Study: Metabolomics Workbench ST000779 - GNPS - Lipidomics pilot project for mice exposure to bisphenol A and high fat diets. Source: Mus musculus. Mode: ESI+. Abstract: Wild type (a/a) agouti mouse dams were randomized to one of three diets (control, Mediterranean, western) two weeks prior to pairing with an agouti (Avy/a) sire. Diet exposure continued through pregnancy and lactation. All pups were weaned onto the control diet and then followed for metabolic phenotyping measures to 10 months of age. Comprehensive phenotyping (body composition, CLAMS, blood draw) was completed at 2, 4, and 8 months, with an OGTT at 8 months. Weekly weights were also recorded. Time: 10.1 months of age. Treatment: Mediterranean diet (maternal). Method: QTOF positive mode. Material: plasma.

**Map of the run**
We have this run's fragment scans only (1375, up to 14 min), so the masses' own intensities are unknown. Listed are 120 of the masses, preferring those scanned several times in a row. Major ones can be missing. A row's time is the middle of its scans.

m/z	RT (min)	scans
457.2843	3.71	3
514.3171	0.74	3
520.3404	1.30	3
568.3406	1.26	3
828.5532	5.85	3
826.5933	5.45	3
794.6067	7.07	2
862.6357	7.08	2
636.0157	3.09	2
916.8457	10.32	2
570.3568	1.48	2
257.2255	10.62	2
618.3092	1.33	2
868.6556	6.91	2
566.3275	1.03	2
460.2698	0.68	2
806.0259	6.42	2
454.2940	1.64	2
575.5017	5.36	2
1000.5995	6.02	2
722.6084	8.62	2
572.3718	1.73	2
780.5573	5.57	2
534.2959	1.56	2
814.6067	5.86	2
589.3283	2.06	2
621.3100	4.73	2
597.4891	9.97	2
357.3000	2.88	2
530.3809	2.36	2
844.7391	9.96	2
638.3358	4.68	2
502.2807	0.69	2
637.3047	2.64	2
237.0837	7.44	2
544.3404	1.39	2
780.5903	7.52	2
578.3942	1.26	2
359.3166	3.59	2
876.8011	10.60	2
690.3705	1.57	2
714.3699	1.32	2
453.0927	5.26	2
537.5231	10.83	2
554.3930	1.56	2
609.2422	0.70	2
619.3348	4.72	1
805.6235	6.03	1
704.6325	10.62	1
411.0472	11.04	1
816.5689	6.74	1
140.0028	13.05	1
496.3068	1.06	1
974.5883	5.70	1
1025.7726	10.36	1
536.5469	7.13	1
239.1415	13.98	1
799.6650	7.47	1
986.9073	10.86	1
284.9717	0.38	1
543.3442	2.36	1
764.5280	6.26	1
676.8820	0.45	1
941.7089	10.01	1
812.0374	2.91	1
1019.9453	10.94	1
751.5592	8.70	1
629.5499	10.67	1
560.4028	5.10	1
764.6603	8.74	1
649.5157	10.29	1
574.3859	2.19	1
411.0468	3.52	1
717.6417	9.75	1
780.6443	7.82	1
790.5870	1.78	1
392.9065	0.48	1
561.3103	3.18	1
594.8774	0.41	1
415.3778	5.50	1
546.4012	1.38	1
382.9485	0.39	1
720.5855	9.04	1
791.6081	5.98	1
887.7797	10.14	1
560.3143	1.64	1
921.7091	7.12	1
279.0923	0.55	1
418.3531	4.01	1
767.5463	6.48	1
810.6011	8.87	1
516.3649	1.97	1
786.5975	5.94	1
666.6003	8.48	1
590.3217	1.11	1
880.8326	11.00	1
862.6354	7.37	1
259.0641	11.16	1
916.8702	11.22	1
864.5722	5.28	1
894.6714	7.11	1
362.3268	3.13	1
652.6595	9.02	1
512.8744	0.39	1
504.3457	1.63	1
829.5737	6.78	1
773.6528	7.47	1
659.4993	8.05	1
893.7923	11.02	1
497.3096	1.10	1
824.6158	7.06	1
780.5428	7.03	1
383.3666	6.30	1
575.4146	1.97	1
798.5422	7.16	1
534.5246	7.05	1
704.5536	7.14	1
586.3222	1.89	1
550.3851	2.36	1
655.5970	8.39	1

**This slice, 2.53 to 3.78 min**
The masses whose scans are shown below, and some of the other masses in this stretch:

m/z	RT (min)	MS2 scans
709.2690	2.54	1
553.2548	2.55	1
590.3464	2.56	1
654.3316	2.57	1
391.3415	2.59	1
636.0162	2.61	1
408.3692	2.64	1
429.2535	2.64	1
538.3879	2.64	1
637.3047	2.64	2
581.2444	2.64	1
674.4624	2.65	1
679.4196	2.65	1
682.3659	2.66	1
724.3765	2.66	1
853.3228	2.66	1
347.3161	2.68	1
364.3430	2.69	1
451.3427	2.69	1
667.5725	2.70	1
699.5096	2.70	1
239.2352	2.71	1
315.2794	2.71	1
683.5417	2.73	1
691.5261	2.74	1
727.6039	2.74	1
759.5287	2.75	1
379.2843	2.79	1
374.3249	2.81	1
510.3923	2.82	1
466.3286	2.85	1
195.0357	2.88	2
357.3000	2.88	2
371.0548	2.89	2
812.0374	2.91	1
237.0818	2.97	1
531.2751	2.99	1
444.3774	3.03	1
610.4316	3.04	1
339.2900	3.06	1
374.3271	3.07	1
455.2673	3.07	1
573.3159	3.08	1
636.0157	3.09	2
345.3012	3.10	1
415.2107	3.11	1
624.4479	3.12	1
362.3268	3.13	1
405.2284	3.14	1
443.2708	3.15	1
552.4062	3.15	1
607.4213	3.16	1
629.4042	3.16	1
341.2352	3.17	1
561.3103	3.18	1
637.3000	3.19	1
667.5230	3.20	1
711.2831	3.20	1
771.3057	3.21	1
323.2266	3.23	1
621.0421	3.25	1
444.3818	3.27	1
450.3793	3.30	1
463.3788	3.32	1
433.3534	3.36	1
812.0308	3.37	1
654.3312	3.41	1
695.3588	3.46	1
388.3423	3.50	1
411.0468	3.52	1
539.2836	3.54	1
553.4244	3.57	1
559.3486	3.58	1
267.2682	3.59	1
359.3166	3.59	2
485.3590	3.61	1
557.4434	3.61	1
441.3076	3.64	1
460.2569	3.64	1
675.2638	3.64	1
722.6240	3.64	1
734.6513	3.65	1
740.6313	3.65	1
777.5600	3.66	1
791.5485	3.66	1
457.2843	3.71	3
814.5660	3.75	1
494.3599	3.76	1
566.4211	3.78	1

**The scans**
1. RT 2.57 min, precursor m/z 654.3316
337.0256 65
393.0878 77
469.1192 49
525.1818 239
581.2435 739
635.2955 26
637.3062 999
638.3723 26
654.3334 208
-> [M+NH4]+ of C33H50O8P2; best candidate, uncertain: CC(C)(C)c1ccc(OP2(=O)OCC3(CO2)COP(=O)(Oc2ccc(C(C)(C)C)cc2C(C)(C)C)OC3)c(C(C)(C)C)c1.
Peak formulas, by exact mass: 654.3334 precursor; 637.3062 C33H51O8P2+ loss of NH3; 581.2435 C29H43O8P2+ loss of C4H11N; 525.1818 C25H35O8P2+ loss of C8H19N; 469.1192 C21H27O8P2+ loss of C12H27N; 393.0878 C15H23O8P2+
Chance of each structure for C33H50O8P2 [M+NH4]+: CC(C)(C)c1ccc(OP2(=O)OCC3(CO2)COP(=O)(Oc2ccc(C(C)(C)C)cc2C(C)(C)C)OC3)c(C(C)(C)C)c1 (0.63); none of these (0.37)

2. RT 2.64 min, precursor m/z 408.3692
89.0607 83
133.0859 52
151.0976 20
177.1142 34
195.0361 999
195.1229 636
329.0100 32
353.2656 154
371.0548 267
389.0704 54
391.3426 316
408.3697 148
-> C22H50NO5+; most likely C22H46O5 as [M+NH4]+. No structure assigned. Much of the strong signal is not assigned to this ion.

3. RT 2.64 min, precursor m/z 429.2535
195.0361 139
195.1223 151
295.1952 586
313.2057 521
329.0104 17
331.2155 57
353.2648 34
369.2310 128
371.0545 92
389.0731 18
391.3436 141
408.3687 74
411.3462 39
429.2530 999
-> Neutral losses: C2H4O2 to 369.2310. Formula candidates: C20H37N4O4S+ 0.18. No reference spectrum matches.

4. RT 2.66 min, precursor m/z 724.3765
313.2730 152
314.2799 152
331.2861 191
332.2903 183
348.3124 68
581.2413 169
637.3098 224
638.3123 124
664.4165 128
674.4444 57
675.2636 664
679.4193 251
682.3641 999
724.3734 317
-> Neutral losses: C2H2O to 682.3641. Formula: undetermined. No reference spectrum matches.

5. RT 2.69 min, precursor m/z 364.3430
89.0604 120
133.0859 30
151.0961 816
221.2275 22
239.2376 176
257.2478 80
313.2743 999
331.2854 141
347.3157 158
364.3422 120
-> Best ion formula, uncertain: C20H46NO4+. The call may need more than this one scan. Much of the strong signal is not assigned to this ion.

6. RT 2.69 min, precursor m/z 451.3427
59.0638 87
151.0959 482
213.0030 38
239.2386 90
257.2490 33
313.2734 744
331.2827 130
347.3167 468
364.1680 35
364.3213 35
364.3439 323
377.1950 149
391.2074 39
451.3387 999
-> Formula candidates: C27H47O5+ 0.74. The first would be C27H46O5 as [M+H]+. Under C27H47O5+: fragments: 347.3167 C20H43O4+, 331.2827 C19H39O4+, 313.2734 C19H37O3+, 257.2490 C16H33O2+, 239.2386 C16H31O+, 151.0959 C6H15O4+. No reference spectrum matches.

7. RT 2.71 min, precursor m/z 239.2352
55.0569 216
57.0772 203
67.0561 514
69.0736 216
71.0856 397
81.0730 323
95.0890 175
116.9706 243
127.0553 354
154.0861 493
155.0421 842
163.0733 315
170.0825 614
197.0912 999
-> Best ion formula, uncertain: C16H31O+. A better scan would help confirm this. Much of the strong signal is not assigned to this ion.

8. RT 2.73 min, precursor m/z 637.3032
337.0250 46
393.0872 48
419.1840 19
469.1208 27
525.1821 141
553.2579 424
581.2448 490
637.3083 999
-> Elutes with scan 1, and together they fit one molecule, C33H50O8P2, as [M+NH4]+ there and [M+H]+ here. So this ion is probably C33H51O8P2+.
Peak formulas, by exact mass: 637.3083 precursor; 581.2448 C29H43O8P2+ loss of C4H8; 525.1821 C25H35O8P2+ loss of C8H16; 469.1208 C21H27O8P2+ loss of C12H24; 393.0872 C15H23O8P2+

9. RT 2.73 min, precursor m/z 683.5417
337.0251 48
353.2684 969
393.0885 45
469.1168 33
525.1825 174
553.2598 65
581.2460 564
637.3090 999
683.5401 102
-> Best ion formula, uncertain: C38H76NaO8+. A better scan would help confirm this. Much of the strong signal is not assigned to this ion.

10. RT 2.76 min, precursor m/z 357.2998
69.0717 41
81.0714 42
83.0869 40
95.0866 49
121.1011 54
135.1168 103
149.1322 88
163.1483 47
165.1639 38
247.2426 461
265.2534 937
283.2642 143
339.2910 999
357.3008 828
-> Ion formula C21H41O4+; adduct and structure open. Class: Glycerolipids.
Peak formulas, by exact mass: 357.3008 precursor; 339.2910 C21H39O3+ loss of H2O; 283.2642 C18H35O2+ loss of C3H6O2; 265.2534 C18H33O+ loss of C3H8O3; 247.2426 C18H31+; 163.1483 C12H19+; 149.1322 C11H17+; 135.1168 C10H15+; 121.1011 C9H13+; 95.0866 C7H11+

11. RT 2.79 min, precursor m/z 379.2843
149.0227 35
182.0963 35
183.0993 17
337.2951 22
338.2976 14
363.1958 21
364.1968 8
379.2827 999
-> Ion formula C21H40NaO4+; adduct and structure open. Another ion of the same compound would help confirm this.

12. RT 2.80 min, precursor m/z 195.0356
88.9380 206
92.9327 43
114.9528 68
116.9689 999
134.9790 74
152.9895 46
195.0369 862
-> Reads as inorganic or metal-containing ion.

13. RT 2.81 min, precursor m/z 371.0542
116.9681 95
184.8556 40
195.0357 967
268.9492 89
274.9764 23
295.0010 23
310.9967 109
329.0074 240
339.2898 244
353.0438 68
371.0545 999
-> Reads as metal adduct ion. A better scan would help confirm this.

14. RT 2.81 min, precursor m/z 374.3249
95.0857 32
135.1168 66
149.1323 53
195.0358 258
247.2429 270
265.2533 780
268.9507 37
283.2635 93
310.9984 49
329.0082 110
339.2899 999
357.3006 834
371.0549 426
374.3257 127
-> Likely the lipid MG 18:1 (C21H40O4, [M+NH4]+).
Peak formulas, by exact mass: 374.3257 precursor; 357.3006 C21H41O4+ loss of NH3; 339.2899 C21H39O3+ loss of H2O + NH3; 283.2635 C18H35O2+ loss of C3H9NO2; 265.2533 C18H33O+; 247.2429 C18H31+; 149.1323 C11H17+; 135.1168 C10H15+

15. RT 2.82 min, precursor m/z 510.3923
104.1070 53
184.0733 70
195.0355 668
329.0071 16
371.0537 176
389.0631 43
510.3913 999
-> Best ion formula, uncertain: C26H57NO6P+.

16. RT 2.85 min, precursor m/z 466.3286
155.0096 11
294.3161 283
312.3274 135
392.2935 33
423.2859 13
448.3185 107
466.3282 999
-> C23H49NO6P+; most likely C23H48NO6P as [M+H]+. No structure assigned. Class: Glycerophospholipids.
Peak formulas, by exact mass: 466.3282 precursor; 448.3185 C23H47NO5P+ loss of H2O; 423.2859 C21H44O6P+ loss of C2H5N; 392.2935 C20H43NO4P+ loss of C3H6O2; 312.3274 C20H42NO+ loss of C3H7O5P; 294.3161 C20H40N+ loss of C3H9O6P

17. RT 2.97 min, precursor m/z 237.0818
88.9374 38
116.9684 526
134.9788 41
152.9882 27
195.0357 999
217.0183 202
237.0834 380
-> Reads as inorganic or metal-containing ion.

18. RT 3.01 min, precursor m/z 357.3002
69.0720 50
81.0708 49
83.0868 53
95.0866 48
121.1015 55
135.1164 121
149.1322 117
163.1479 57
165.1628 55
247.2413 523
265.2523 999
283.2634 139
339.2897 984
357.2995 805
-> Elutes with scan 14, and the two masses fit one molecule, C21H40O4, as [M+NH4]+ there and [M+H]+ here. That would make the ion C21H41O4+.
Peak formulas, by exact mass: 357.2995 precursor; 339.2897 C21H39O3+ loss of H2O; 283.2634 C18H35O2+ loss of C3H6O2; 265.2523 C18H33O+ loss of C3H8O3; 247.2413 C18H31+; 163.1479 C12H19+; 149.1322 C11H17+; 135.1164 C10H15+; 121.1015 C9H13+; 95.0866 C7H11+; 83.0868 C6H11+; 81.0708 C6H9+

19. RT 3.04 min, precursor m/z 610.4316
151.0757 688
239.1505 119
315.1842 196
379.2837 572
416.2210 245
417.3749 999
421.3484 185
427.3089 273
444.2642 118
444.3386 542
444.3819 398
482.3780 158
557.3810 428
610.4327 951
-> Best ion formula, uncertain: C34H60NO8+.
Peak formulas, by exact mass: 610.4327 precursor; 557.3810 C34H53O6+ loss of 2 H2O + NH3; 482.3780 C32H50O3+•; 444.3386 C32H44O+•; 427.3089 C24H43O6+ loss of C10H17NO2; 417.3749 C28H49O2+ loss of C6H11NO6; 379.2837 C23H39O4+; 315.1842 C19H25NO3+•; 239.1505 C10H23O6+; 151.0757 C9H11O2+

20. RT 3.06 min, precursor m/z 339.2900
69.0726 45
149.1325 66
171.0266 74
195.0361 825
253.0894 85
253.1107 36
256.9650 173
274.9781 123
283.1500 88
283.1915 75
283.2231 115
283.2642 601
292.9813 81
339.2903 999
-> Best ion formula, uncertain: C21H39O3+. May be an in-source fragment.

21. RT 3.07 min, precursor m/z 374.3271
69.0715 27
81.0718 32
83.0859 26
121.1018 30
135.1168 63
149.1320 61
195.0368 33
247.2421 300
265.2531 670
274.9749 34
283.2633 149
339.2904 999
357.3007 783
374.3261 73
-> Lipid MG 18:1 (C21H40O4, [M+NH4]+); chains and positions are not fixed.
Peak formulas, by exact mass: 374.3261 precursor; 357.3007 C21H41O4+ loss of NH3; 339.2904 C21H39O3+ loss of H2O + NH3; 283.2633 C18H35O2+ loss of C3H9NO2; 265.2531 C18H33O+; 247.2421 C18H31+; 149.1320 C11H17+; 135.1168 C10H15+

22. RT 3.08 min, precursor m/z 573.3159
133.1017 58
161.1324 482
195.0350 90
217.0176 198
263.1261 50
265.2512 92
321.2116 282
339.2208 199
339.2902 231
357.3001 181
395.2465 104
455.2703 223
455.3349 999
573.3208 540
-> Fragments with one fitting formula: 161.1324 C12H17+, 133.1017 C10H13+. Formula: undetermined. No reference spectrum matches.

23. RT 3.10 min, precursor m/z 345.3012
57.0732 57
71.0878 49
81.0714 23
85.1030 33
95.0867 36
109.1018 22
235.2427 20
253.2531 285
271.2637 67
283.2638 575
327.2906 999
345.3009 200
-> Ion formula C20H41O4+; adduct and structure open. Class: Glycerolipids.
Peak formulas, by exact mass: 345.3009 precursor; 327.2906 C20H39O3+ loss of H2O; 283.2638 C18H35O2+ loss of C2H6O2; 271.2637 C17H35O2+ loss of C3H6O2; 253.2531 C17H33O+ loss of C3H8O3

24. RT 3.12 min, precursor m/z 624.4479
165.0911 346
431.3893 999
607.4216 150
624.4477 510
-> C35H62NO8+; most likely C35H58O8 as [M+NH4]+. No structure assigned. Class: Prenol lipids.
Peak formulas, by exact mass: 624.4477 precursor; 607.4216 C35H59O8+ loss of NH3; 431.3893 C29H51O2+ loss of C6H11NO6; 165.0911 C10H13O2+
Chance of each structure for C35H58O8 [M+NH4]+: Cc1c(C)c2c(c(C)c1OC1OC(C(=O)O)C(O)C(O)C1O)CCC(C)(CCCC(C)CCCC(C)CCCC(C)C)O2 (in silico) (0.23); none of these (0.77)

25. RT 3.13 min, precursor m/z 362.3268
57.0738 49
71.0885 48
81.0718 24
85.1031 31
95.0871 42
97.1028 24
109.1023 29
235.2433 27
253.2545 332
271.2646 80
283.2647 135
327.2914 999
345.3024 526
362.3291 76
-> Likely the lipid MG 17:0 (C20H40O4, [M+NH4]+).
Peak formulas, by exact mass: 362.3291 precursor; 345.3024 C20H41O4+ loss of NH3; 327.2914 C20H39O3+ loss of H2O + NH3; 283.2647 C18H35O2+; 271.2646 C17H35O2+ loss of C3H9NO2; 253.2545 C17H33O+

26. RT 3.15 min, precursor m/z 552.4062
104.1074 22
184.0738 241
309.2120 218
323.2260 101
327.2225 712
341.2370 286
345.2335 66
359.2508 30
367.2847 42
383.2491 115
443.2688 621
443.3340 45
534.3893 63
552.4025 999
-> Best ion formula, uncertain: C28H59NO7P+. A better scan would help confirm this.

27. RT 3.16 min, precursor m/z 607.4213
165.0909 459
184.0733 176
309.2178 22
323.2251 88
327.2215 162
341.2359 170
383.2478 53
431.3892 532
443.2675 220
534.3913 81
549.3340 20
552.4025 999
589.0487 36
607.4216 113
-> Elutes with scan 24, and the two masses fit one molecule, C35H58O8, as [M+NH4]+ there and [M+H]+ here. So this ion is probably C35H59O8+.
Peak formulas, by exact mass: 607.4216 precursor; 552.4025 C32H56O7+•; 443.2675 C23H39O8+ loss of C12H20; 431.3892 C29H51O2+ loss of C6H8O6; 165.0909 C10H13O2+

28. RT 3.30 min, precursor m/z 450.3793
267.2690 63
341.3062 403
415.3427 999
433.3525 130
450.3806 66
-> [M+NH4]+ of C24H48O6; a weak lead is 3-(2,3-Dihydroxypropoxy)-2-hydroxypropyl stearate, CCCCCCCCCCCCCCCCCC(=O)OCC(O)COCC(O)CO or something close to it. Class: Glycerolipids.
Peak formulas, by exact mass: 450.3806 precursor; 433.3525 C24H49O6+ loss of NH3; 415.3427 C24H47O5+ loss of H2O + NH3; 341.3062 C21H41O3+

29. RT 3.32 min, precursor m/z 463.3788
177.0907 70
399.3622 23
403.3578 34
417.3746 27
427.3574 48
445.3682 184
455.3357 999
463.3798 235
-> Best ion formula, uncertain: C29H51O4+. Much of the strong signal is not assigned to this ion.

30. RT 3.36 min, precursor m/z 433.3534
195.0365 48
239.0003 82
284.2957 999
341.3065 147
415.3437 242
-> Elutes with scan 28, and together they fit one molecule, C24H48O6, as [M+NH4]+ there and [M+H]+ here. So this ion is probably C24H49O6+.

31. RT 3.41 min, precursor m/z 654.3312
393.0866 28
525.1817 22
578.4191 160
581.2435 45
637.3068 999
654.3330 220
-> Best ion formula, uncertain: C33H54NO8P2+. The call may need more than this one scan.
Peak formulas, by exact mass: 654.3330 precursor; 637.3068 C33H51O8P2+ loss of NH3; 581.2435 C29H43O8P2+ loss of C4H11N
Chance of each structure for C33H50O8P2 [M+NH4]+: CC(C)(C)c1ccc(OP2(=O)OCC3(CO2)COP(=O)(Oc2ccc(C(C)(C)C)cc2C(C)(C)C)OC3)c(C(C)(C)C)c1 (0.25); none of these (0.75)

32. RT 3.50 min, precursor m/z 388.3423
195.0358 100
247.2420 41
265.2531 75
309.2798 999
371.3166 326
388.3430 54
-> [M+NH4]+ of C22H42O4; a weak lead is 2-(2-hydroxyethoxy)ethyl (Z)-octadec-9-enoate, CCCCCCCCC=CCCCCCCCC(=O)OCCOCCO or something close to it. Class: Fatty Acyls.
Peak formulas, by exact mass: 388.3430 precursor; 371.3166 C22H43O4+ loss of NH3; 309.2798 C20H37O2+

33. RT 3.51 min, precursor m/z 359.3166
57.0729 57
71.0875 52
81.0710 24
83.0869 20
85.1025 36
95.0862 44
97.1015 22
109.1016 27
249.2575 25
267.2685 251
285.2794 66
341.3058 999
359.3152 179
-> C21H42O4, [M+H]+: MG 18:0 or an isomer (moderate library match). The spectrum gives chain length, not branching or attachment site. (monoacylglycerol).
Peak formulas, by exact mass: 359.3152 precursor; 341.3058 C21H41O3+ loss of H2O; 285.2794 C18H37O2+ loss of C3H6O2; 267.2685 C18H35O+ loss of C3H8O3; 249.2575 C18H33+; 109.1016 C8H13+; 97.1015 C7H13+; 95.0862 C7H11+; 81.0710 C6H9+

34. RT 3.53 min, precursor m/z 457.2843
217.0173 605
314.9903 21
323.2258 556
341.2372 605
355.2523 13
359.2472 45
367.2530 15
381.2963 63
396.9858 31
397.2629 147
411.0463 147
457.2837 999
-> Neutral losses: C2H4O2 to 397.2629. Formula candidates: C30H37N2O2+ 0.85. The first would be C30H36N2O2 as [M+H]+. Under C30H37N2O2+: fragment formulas: 397.2629 C28H33N2+, 359.2472 C25H31N2+. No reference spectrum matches.

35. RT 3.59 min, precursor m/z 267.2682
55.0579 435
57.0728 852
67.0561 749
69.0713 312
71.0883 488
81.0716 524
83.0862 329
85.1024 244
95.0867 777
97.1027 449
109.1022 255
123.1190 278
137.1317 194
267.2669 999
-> Best ion formula, uncertain: C18H35O+. The call may need more than this one scan. Much of the strong signal is not assigned to this ion.

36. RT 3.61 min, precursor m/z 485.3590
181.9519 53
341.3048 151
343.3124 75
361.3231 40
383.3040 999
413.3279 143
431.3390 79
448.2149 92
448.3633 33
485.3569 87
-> Formula candidates: C26H49N2O6+ 0.42. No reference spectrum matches.

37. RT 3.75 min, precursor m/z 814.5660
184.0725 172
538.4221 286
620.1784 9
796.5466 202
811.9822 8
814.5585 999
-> C44H81NO10P+; most likely C44H80NO10P as [M+H]+. No structure assigned. Class: Glycerophospholipids.
Peak formulas, by exact mass: 814.5585 precursor; 796.5466 C44H79NO9P+ loss of H2O; 538.4221 C28H61NO6P+; 184.0725 C5H15NO4P+

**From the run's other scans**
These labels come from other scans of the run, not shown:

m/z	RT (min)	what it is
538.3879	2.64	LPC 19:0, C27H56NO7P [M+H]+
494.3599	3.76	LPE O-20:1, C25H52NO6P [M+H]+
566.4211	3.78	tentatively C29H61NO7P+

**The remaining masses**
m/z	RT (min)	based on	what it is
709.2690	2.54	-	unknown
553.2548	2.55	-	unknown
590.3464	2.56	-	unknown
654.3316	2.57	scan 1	tentatively CC(C)(C)c1ccc(OP2(=O)OCC3(CO2)COP(=O)(Oc2ccc(C(C)(C)C)cc2C(C)(C)C)OC3)c(C(C)(C)C)c1, C33H50O8P2 [M+NH4]+, usually a lab contaminant
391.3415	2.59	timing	probably [M+H]+ of the molecule that gives 408.3692 (C22H46O5), in a PEG-type series, so probably a contaminant
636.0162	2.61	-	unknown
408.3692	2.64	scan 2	probably C22H46O5 [M+NH4]+ (the spectrum may be mixed), in a PEG-type series, so probably a contaminant
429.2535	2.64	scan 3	unknown
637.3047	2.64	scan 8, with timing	probably [M+H]+ of the molecule that gives 654.3316 (C33H50O8P2), usually a lab contaminant
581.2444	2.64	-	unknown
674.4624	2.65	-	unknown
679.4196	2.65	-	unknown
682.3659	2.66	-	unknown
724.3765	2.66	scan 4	unknown
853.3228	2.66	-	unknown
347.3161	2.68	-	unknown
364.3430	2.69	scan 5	tentatively C20H46NO4+ (the spectrum may be mixed), in a PEG-type series, so probably a contaminant
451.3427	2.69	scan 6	unknown
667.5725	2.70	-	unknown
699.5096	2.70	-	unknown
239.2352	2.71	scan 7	tentatively C16H31O+ (the spectrum may be mixed)
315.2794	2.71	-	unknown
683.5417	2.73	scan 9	tentatively C38H76NaO8+ (the spectrum may be mixed)
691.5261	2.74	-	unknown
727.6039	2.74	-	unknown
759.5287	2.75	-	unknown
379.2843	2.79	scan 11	probably C21H40NaO4+
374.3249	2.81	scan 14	likely MG 18:1, C21H40O4 [M+NH4]+
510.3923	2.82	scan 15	tentatively C26H57NO6P+
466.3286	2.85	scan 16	probably C23H48NO6P [M+H]+
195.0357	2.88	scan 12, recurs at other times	probably an inorganic or metal-containing ion (perhaps background, or a peak's tail)
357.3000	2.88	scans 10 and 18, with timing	probably [M+H]+ of the molecule that gives 374.3249 (likely MG 18:1)
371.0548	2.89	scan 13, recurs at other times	probably a metal adduct ion (perhaps background, or a peak's tail)
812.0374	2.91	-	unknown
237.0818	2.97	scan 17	probably an inorganic or metal-containing ion
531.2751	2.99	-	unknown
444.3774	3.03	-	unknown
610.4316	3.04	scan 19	tentatively C34H60NO8+
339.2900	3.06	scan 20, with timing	probably [M+H-H2O]+ of the molecule that gives 374.3271 (MG 18:1)
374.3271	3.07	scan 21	MG 18:1, C21H40O4 [M+NH4]+
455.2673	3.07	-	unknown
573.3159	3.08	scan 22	unknown
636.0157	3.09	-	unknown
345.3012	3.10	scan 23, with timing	probably [M+H]+ of the molecule that gives 362.3268 (likely MG 17:0)
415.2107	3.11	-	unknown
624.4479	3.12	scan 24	probably C35H58O8 [M+NH4]+
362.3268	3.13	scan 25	likely MG 17:0, C20H40O4 [M+NH4]+
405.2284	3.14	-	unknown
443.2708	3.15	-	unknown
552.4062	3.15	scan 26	tentatively C28H59NO7P+
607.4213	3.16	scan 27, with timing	probably [M+H]+ of the molecule that gives 624.4479 (C35H58O8)
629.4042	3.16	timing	probably [M+Na]+ of the molecule that gives 624.4479 (C35H58O8)
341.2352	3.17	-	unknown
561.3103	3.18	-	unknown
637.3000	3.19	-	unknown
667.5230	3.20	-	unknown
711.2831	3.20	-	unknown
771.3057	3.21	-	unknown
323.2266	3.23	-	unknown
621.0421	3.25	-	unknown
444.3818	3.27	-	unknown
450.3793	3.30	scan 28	tentatively 3-(2,3-Dihydroxypropoxy)-2-hydroxypropyl stearate or an isomer, C24H48O6 [M+NH4]+, usually a lab contaminant
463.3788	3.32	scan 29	tentatively C29H51O4+ (the spectrum may be mixed)
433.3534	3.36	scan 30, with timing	probably [M+H]+ of the molecule that gives 450.3793 (C24H48O6), usually a lab contaminant
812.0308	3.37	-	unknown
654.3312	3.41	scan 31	tentatively C33H54NO8P2+
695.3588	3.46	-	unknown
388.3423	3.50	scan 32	tentatively 2-(2-hydroxyethoxy)ethyl (Z)-octadec-9-enoate or an isomer, C22H42O4 [M+NH4]+, usually a lab contaminant
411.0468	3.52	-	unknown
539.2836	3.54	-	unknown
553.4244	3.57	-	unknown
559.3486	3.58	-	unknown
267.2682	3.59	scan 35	tentatively C18H35O+ (the spectrum may be mixed)
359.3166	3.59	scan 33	tentatively MG 18:0 or an isomer, C21H42O4 [M+H]+
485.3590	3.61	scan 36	unknown
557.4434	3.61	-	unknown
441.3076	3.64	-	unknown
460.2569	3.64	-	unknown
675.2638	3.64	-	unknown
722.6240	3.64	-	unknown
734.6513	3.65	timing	probably [2M+NH4]+ of the molecule that gives 359.3166 (tentatively MG 18:0 or an isomer)
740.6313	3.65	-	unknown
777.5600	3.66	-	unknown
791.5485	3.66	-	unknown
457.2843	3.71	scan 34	unknown
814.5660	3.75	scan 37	probably C44H80NO10P [M+H]+

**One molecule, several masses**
- At 2.57 min, 2 masses probably come from one molecule, tentatively CC(C)(C)c1ccc(OP2(=O)OCC3(CO2)COP(=O)(Oc2ccc(C(C)(C)C)cc2C(C)(C)C)OC3)c(C(C)(C)C)c1 (C33H50O8P2), usually a lab contaminant: 654.3316 [M+NH4]+ and 637.3047 [M+H]+.
- At 2.64 min, 2 masses probably come from one molecule, C22H46O5, in a PEG-type series, so probably a contaminant: 408.3692 [M+NH4]+ and 391.3415 [M+H]+.
- At 2.81 min, 2 masses probably come from one molecule, likely MG 18:1 (C21H40O4): 374.3249 [M+NH4]+ and 357.3000 [M+H]+.
- At 3.07 min, 2 masses probably come from one molecule, MG 18:1 (C21H40O4): 374.3271 [M+NH4]+ and 339.2900 [M+H-H2O]+.
- At 3.12 min, 3 masses probably come from one molecule, C35H58O8: 624.4479 [M+NH4]+, 607.4213 [M+H]+ and 629.4042 [M+Na]+.
- At 3.13 min, 2 masses probably come from one molecule, likely MG 17:0 (C20H40O4): 362.3268 [M+NH4]+ and 345.3012 [M+H]+.
- At 3.30 min, 2 masses probably come from one molecule, tentatively 3-(2,3-Dihydroxypropoxy)-2-hydroxypropyl stearate or an isomer (C24H48O6), usually a lab contaminant: 450.3793 [M+NH4]+ and 433.3534 [M+H]+.
- At 3.59 min, 2 masses probably come from one molecule, tentatively MG 18:0 or an isomer (C21H42O4): 359.3166 [M+H]+ and 734.6513 [2M+NH4]+.